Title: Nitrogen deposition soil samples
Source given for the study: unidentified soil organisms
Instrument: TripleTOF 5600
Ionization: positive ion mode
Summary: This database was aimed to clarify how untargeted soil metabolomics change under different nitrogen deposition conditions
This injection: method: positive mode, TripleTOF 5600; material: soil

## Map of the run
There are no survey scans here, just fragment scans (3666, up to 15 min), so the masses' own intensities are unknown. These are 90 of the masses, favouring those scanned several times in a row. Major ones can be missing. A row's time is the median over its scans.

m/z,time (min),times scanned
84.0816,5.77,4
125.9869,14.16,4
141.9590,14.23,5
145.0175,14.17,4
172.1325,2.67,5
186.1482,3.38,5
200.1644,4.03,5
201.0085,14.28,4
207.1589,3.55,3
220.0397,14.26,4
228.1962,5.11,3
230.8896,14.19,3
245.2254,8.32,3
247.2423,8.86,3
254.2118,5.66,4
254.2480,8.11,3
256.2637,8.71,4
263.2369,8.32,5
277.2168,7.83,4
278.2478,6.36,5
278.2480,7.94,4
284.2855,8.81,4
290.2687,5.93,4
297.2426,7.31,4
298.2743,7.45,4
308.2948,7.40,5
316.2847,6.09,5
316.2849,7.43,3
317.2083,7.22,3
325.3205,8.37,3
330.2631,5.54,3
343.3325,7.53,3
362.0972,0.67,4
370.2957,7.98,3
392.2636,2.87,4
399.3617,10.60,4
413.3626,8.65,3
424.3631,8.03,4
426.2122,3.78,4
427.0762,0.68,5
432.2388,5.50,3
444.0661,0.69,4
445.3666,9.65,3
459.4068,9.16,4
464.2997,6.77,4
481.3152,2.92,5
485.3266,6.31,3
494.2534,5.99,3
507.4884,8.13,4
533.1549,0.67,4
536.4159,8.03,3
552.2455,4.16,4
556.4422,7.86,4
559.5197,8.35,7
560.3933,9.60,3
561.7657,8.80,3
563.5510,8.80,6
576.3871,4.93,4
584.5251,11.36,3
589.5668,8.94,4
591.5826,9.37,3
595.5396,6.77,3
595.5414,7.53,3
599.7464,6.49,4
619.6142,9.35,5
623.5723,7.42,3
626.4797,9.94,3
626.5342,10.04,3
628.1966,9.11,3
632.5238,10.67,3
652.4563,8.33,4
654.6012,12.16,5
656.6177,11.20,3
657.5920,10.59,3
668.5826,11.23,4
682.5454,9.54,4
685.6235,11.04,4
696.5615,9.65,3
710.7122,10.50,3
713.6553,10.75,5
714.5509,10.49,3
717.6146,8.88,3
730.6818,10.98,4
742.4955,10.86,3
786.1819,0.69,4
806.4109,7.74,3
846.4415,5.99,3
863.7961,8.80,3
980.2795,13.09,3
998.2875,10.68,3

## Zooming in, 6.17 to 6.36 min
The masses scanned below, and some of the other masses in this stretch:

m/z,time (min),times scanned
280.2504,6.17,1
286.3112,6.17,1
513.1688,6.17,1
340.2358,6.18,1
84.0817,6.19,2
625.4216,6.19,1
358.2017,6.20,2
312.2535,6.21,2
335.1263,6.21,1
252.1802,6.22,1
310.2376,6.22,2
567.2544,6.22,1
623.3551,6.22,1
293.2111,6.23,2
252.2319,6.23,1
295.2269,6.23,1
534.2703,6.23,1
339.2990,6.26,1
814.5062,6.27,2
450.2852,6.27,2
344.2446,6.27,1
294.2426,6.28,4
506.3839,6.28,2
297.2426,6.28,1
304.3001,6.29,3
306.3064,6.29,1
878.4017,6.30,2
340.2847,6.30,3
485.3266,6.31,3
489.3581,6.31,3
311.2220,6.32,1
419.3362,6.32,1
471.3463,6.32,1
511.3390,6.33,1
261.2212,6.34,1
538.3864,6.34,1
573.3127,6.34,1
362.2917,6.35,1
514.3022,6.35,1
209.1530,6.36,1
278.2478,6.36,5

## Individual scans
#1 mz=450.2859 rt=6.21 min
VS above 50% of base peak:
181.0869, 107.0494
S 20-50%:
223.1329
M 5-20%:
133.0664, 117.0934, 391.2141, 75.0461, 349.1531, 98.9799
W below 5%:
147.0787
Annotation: Likely formula C25H36O6 ([M+NH4]+, ion C25H40NO6+). Estimated probability 0.98. Likely class: Benzene and substituted derivatives.
Structure candidates for C25H36O6 [M+NH4]+, most likely first:
20% CC(C)OCC(O)COc1ccc(Cc2ccc(OCC(O)COC(C)C)cc2)cc1 (in silico)
80% something else
Fragment ions:
391.2141 C22H31O6+ (loss of C3H9N)
223.1329 C13H19O3+
181.0869 C10H13O3+
107.0494 C7H7O+

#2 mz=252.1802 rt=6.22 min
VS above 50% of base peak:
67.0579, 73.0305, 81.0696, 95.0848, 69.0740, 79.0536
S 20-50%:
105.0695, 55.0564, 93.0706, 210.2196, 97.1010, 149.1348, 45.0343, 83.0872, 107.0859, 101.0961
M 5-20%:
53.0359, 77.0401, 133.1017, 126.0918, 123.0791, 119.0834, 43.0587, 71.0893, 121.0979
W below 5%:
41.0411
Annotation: Best ion formula, uncertain: C11H26NO5+. This spectrum alone may not be enough to confirm it. Some main peaks are unassigned, so the spectrum may be mixed.

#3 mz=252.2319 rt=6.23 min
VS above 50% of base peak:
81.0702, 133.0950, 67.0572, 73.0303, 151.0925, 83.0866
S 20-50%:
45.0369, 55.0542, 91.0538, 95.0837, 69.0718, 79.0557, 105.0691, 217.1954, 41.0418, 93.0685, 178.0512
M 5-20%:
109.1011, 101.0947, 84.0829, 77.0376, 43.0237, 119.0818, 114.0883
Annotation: Best ion formula, uncertain: C16H30NO+. This ion alone may not settle the call. Some main peaks are unassigned, so the spectrum may be mixed.

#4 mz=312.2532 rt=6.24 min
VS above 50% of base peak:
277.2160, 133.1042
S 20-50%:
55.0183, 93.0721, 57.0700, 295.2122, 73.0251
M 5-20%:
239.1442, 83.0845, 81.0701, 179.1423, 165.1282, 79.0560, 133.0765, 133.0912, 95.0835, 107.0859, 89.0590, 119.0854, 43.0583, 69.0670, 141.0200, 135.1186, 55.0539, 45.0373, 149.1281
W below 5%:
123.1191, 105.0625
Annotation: Ion formula C18H34NO3+; adduct and structure open. Estimated probability 0.98.
Fragment ions:
277.2160 C18H29O2+ (loss of H2O + NH3)
179.1423 C12H19O+
165.1282 C11H17O+
119.0854 C9H11+
107.0859 C8H11+
83.0845 C6H11+
81.0701 C6H9+
57.0700 C4H9+
55.0539 C4H7+
55.0183 C3H3O+

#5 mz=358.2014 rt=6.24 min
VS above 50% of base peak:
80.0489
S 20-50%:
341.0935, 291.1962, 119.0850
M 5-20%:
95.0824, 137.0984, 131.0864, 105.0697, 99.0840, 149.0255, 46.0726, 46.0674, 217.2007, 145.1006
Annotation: Best ion formula, uncertain: C21H28NO4+. Estimated probability 0.79.
Fragment ions:
291.1962 C18H27O3+ (loss of C3HNO)
145.1006 C11H13+
131.0864 C10H11+
119.0850 C9H11+
105.0697 C8H9+
80.0489 C5H6N+

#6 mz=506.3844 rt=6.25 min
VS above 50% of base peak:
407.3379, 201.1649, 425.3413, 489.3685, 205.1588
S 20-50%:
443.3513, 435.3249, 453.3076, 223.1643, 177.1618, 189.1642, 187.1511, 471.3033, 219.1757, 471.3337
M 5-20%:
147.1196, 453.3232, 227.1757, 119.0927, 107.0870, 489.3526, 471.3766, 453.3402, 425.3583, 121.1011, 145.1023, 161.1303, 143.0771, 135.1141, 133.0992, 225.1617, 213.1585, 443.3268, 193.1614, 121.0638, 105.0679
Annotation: Ion formula C30H52NO5+; adduct and structure open. Estimated probability 0.99.
Fragment ions:
443.3513 C29H47O3+ (loss of CH5NO2)
435.3249 C30H43O2+
425.3413 C29H45O2+
407.3379 C25H45NO3+•
219.1757 C15H23O+
205.1588 C14H21O+
201.1649 C15H21+
189.1642 C14H21+
145.1023 C11H13+
121.1011 C9H13+
121.0638 C8H9O+

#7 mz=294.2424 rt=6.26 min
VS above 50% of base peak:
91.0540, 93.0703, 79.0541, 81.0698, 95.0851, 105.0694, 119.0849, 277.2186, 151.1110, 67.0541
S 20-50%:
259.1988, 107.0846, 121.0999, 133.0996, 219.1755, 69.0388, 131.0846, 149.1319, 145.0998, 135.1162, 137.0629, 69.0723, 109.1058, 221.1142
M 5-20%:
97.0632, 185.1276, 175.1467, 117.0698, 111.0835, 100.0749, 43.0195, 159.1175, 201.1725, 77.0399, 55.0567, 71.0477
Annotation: Ion formula C18H32NO2+; adduct and structure open. Estimated probability 0.99.
Fragment ions:
219.1755 C15H23O+ (loss of C3H9NO)
159.1175 C12H15+
151.1110 C10H15O+
149.1319 C11H17+
135.1162 C10H15+
131.0846 C10H11+
119.0849 C9H11+
117.0698 C9H9+
107.0846 C8H11+
105.0694 C8H9+
100.0749 C5H10NO+
95.0851 C7H11+
93.0703 C7H9+
91.0540 C7H7+
81.0698 C6H9+
79.0541 C6H7+
67.0541 C5H7+

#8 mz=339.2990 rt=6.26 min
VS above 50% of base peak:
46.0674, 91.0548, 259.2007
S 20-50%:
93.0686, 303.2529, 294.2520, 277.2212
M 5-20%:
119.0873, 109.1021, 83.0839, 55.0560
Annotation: Fragments with one fitting formula: 109.1021 C8H13+, 91.0548 C7H7+. Often a marker: 91.0548 (benzyl or tropylium); isomers are possible. No formula scored well. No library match.

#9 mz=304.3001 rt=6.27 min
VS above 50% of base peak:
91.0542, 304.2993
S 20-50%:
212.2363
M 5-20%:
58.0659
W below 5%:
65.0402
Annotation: Benzododecinium, CCCCCCCCCCCC[N+](C)(C)Cc1ccccc1 or a close isomer (C21H38N, [M]+). Estimated probability 0.96. Likely class: Benzene and substituted derivatives.
Structure candidates for C21H38N [M]+, most likely first:
48% Benzododecinium, CCCCCCCCCCCC[N+](C)(C)Cc1ccccc1
52% something else
Fragment ions:
304.2993 C21H38N+ precursor
212.2363 C14H30N+ (loss of C7H8)
91.0542 C7H7+
58.0659 C3H8N+

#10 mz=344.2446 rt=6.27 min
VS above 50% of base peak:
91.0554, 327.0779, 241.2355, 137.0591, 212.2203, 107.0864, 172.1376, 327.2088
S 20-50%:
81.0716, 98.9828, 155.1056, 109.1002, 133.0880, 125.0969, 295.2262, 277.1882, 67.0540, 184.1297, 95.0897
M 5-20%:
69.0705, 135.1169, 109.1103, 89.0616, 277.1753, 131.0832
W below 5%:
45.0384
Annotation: Best ion formula, uncertain: C18H34NO5+. A better scan would help confirm this.

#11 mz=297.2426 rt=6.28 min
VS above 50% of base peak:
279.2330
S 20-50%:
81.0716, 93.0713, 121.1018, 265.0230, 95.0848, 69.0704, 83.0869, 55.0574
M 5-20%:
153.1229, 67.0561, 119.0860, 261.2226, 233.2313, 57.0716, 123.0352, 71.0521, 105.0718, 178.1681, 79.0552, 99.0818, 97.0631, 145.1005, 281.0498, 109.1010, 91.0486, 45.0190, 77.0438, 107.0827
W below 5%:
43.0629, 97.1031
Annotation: Ion formula C18H33O3+; adduct and structure open.

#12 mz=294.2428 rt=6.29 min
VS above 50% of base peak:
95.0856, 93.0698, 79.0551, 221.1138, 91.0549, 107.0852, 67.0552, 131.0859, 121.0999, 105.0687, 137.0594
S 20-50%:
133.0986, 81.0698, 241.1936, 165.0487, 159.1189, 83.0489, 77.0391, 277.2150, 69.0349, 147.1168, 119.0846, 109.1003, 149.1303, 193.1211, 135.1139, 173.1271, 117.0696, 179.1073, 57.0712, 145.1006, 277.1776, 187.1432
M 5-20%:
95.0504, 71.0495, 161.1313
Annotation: Ion formula C18H32NO2+; adduct and structure open. Estimated probability 0.97.
Fragment ions:
277.2150 C18H29O2+ (loss of NH3)
241.1936 C18H25+ (loss of 2 H2O + NH3)
193.1211 C12H17O2+
179.1073 C11H15O2+
161.1313 C12H17+
147.1168 C11H15+
145.1006 C11H13+
137.0594 C8H9O2+
131.0859 C10H11+
119.0846 C9H11+
117.0696 C9H9+
109.1003 C8H13+
107.0852 C8H11+
105.0687 C8H9+
95.0856 C7H11+
95.0504 C6H7O+
93.0698 C7H9+
91.0549 C7H7+
83.0489 C5H7O+
81.0698 C6H9+
79.0551 C6H7+
77.0391 C6H5+
71.0495 C4H7O+
67.0552 C5H7+

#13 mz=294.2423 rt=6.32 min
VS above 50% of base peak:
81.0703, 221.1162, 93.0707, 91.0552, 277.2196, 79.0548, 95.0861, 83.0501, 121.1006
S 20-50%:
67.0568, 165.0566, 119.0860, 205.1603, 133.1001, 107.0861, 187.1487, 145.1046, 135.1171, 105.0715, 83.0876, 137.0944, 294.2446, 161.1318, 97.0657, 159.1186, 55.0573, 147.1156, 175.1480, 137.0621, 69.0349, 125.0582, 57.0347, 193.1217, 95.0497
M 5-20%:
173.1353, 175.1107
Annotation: Ion formula C18H32NO2+; adduct and structure open. Estimated probability 1.00.
Fragment ions:
294.2446 C18H32NO2+ precursor
193.1217 C12H17O2+
175.1480 C13H19+
161.1318 C12H17+
147.1156 C11H15+
135.1171 C10H15+
133.1001 C10H13+
121.1006 C9H13+
119.0860 C9H11+
107.0861 C8H11+
97.0657 C6H9O+
95.0861 C7H11+
95.0497 C6H7O+
93.0707 C7H9+
91.0552 C7H7+
83.0501 C5H7O+
81.0703 C6H9+
79.0548 C6H7+
57.0347 C3H5O+

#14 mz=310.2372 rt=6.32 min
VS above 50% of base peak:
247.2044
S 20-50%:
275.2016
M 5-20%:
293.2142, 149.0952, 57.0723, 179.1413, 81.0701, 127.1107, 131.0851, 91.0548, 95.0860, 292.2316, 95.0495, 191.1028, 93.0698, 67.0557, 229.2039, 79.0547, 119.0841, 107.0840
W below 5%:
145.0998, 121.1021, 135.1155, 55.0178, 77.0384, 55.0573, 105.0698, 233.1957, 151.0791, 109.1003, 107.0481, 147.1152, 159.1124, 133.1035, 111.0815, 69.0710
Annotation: Ion formula C18H32NO3+; adduct and structure open. Estimated probability 1.00.
Fragment ions:
275.2016 C18H27O2+ (loss of H2O + NH3)
247.2044 C17H27O+ (loss of CH5NO2)
149.0952 C10H13O+
131.0851 C10H11+
127.1107 C8H15O+
121.1021 C9H13+
105.0698 C8H9+
95.0860 C7H11+
95.0495 C6H7O+
93.0698 C7H9+
91.0548 C7H7+
81.0701 C6H9+
79.0547 C6H7+
77.0384 C6H5+
55.0178 C3H3O+

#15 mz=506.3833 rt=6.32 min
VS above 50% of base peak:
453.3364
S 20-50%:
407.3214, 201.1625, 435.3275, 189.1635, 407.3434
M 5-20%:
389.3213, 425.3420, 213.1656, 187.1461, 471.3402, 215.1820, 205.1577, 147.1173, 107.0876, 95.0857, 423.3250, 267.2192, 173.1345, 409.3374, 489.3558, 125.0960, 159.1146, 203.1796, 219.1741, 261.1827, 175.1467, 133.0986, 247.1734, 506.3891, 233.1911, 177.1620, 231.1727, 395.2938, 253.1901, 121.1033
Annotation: Best ion formula, uncertain: C30H52NO5+. Estimated probability 0.88.
Fragment ions:
506.3891 C30H52NO5+ precursor
489.3558 C30H49O5+ (loss of NH3)
453.3364 C30H45O3+ (loss of 2 H2O + NH3)
435.3275 C30H43O2+
425.3420 C29H45O2+
423.3250 C29H43O2+
407.3214 C28H41NO+•
395.2938 C27H39O2+
389.3213 C29H41+
233.1911 C16H25O+
231.1727 C16H23O+
219.1741 C15H23O+
205.1577 C14H21O+
203.1796 C15H23+
201.1625 C15H21+
189.1635 C14H21+
147.1173 C11H15+
125.0960 C8H13O+
95.0857 C7H11+

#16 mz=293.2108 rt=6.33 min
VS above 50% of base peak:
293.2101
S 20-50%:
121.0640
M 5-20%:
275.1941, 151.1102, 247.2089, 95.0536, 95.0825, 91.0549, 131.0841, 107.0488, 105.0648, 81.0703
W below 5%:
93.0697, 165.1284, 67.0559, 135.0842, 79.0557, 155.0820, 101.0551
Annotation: Ion formula C18H29O3+; adduct and structure open.

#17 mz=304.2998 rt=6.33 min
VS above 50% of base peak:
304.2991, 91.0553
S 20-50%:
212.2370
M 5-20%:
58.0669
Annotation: Benzododecinium, CCCCCCCCCCCC[N+](C)(C)Cc1ccccc1 or a close isomer (C21H38N, [M]+). Estimated probability 0.96. Likely class: Benzene and substituted derivatives.
Structure candidates for C21H38N [M]+, most likely first:
48% Benzododecinium, CCCCCCCCCCCC[N+](C)(C)Cc1ccccc1
52% something else
Fragment ions:
304.2991 C21H38N+ precursor
212.2370 C14H30N+ (loss of C7H8)
91.0553 C7H7+

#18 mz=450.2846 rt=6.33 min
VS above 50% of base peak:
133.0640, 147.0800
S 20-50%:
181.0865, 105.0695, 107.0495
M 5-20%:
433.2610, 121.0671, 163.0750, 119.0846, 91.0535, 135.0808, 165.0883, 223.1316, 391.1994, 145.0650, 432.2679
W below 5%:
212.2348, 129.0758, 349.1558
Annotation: Likely formula C25H36O6 ([M+NH4]+, ion C25H40NO6+). Estimated probability 0.99. Likely class: Benzene and substituted derivatives.
Fragment ions:
433.2610 C25H37O6+ (loss of NH3)
223.1316 C13H19O3+
181.0865 C10H13O3+
163.0750 C10H11O2+
147.0800 C10H11O+
145.0650 C10H9O+
135.0808 C9H11O+
133.0640 C9H9O+
119.0846 C9H11+
107.0495 C7H7O+
105.0695 C8H9+
91.0535 C7H7+

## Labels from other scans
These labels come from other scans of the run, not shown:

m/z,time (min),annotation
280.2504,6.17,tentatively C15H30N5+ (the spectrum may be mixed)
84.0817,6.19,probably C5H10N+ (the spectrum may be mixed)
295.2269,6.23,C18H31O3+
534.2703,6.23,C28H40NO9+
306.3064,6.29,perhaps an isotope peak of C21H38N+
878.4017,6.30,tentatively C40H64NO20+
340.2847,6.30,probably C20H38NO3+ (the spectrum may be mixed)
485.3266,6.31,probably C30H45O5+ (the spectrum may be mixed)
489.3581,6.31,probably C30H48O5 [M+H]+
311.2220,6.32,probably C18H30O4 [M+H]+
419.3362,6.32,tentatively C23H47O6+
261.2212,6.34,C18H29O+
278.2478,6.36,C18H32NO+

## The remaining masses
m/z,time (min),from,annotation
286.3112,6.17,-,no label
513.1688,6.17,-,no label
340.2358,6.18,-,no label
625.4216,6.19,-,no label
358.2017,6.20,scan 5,tentatively C21H28NO4+
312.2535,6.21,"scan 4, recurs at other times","C18H34NO3+ (perhaps background, or a peak's tail)"
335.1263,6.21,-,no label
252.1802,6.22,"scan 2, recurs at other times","tentatively C11H26NO5+ (the spectrum may be mixed) (perhaps background, or a peak's tail)"
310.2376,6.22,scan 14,C18H32NO3+
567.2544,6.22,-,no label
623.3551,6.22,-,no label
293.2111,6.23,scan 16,probably C18H29O3+
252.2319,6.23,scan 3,tentatively C16H30NO+ (the spectrum may be mixed)
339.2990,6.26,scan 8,no label
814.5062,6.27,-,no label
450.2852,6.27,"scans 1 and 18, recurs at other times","probably C25H36O6 [M+NH4]+ (perhaps background, or a peak's tail)"
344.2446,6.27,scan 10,tentatively C18H34NO5+
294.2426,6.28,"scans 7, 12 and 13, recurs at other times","C18H32NO2+ (perhaps background, or a peak's tail)"
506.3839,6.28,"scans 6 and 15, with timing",probably [M+NH4]+ of the molecule that gives 489.3581 (C30H48O5)
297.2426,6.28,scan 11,probably C18H33O3+
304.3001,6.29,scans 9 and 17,"Benzododecinium or an isomer, C21H38N [M]+, usually a lab contaminant"
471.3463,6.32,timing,probably [M+H-H2O]+ of the molecule that gives 489.3581 (C30H48O5)
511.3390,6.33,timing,probably [M+Na]+ of the molecule that gives 489.3581 (C30H48O5)
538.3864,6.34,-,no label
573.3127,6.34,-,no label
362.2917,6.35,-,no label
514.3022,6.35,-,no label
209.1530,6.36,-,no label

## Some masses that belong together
- At 6.31 min, 4 masses probably come from one molecule, C30H48O5: 489.3581 [M+H]+, 511.3390 [M+Na]+, 506.3839 [M+NH4]+ and 471.3463 [M+H-H2O]+.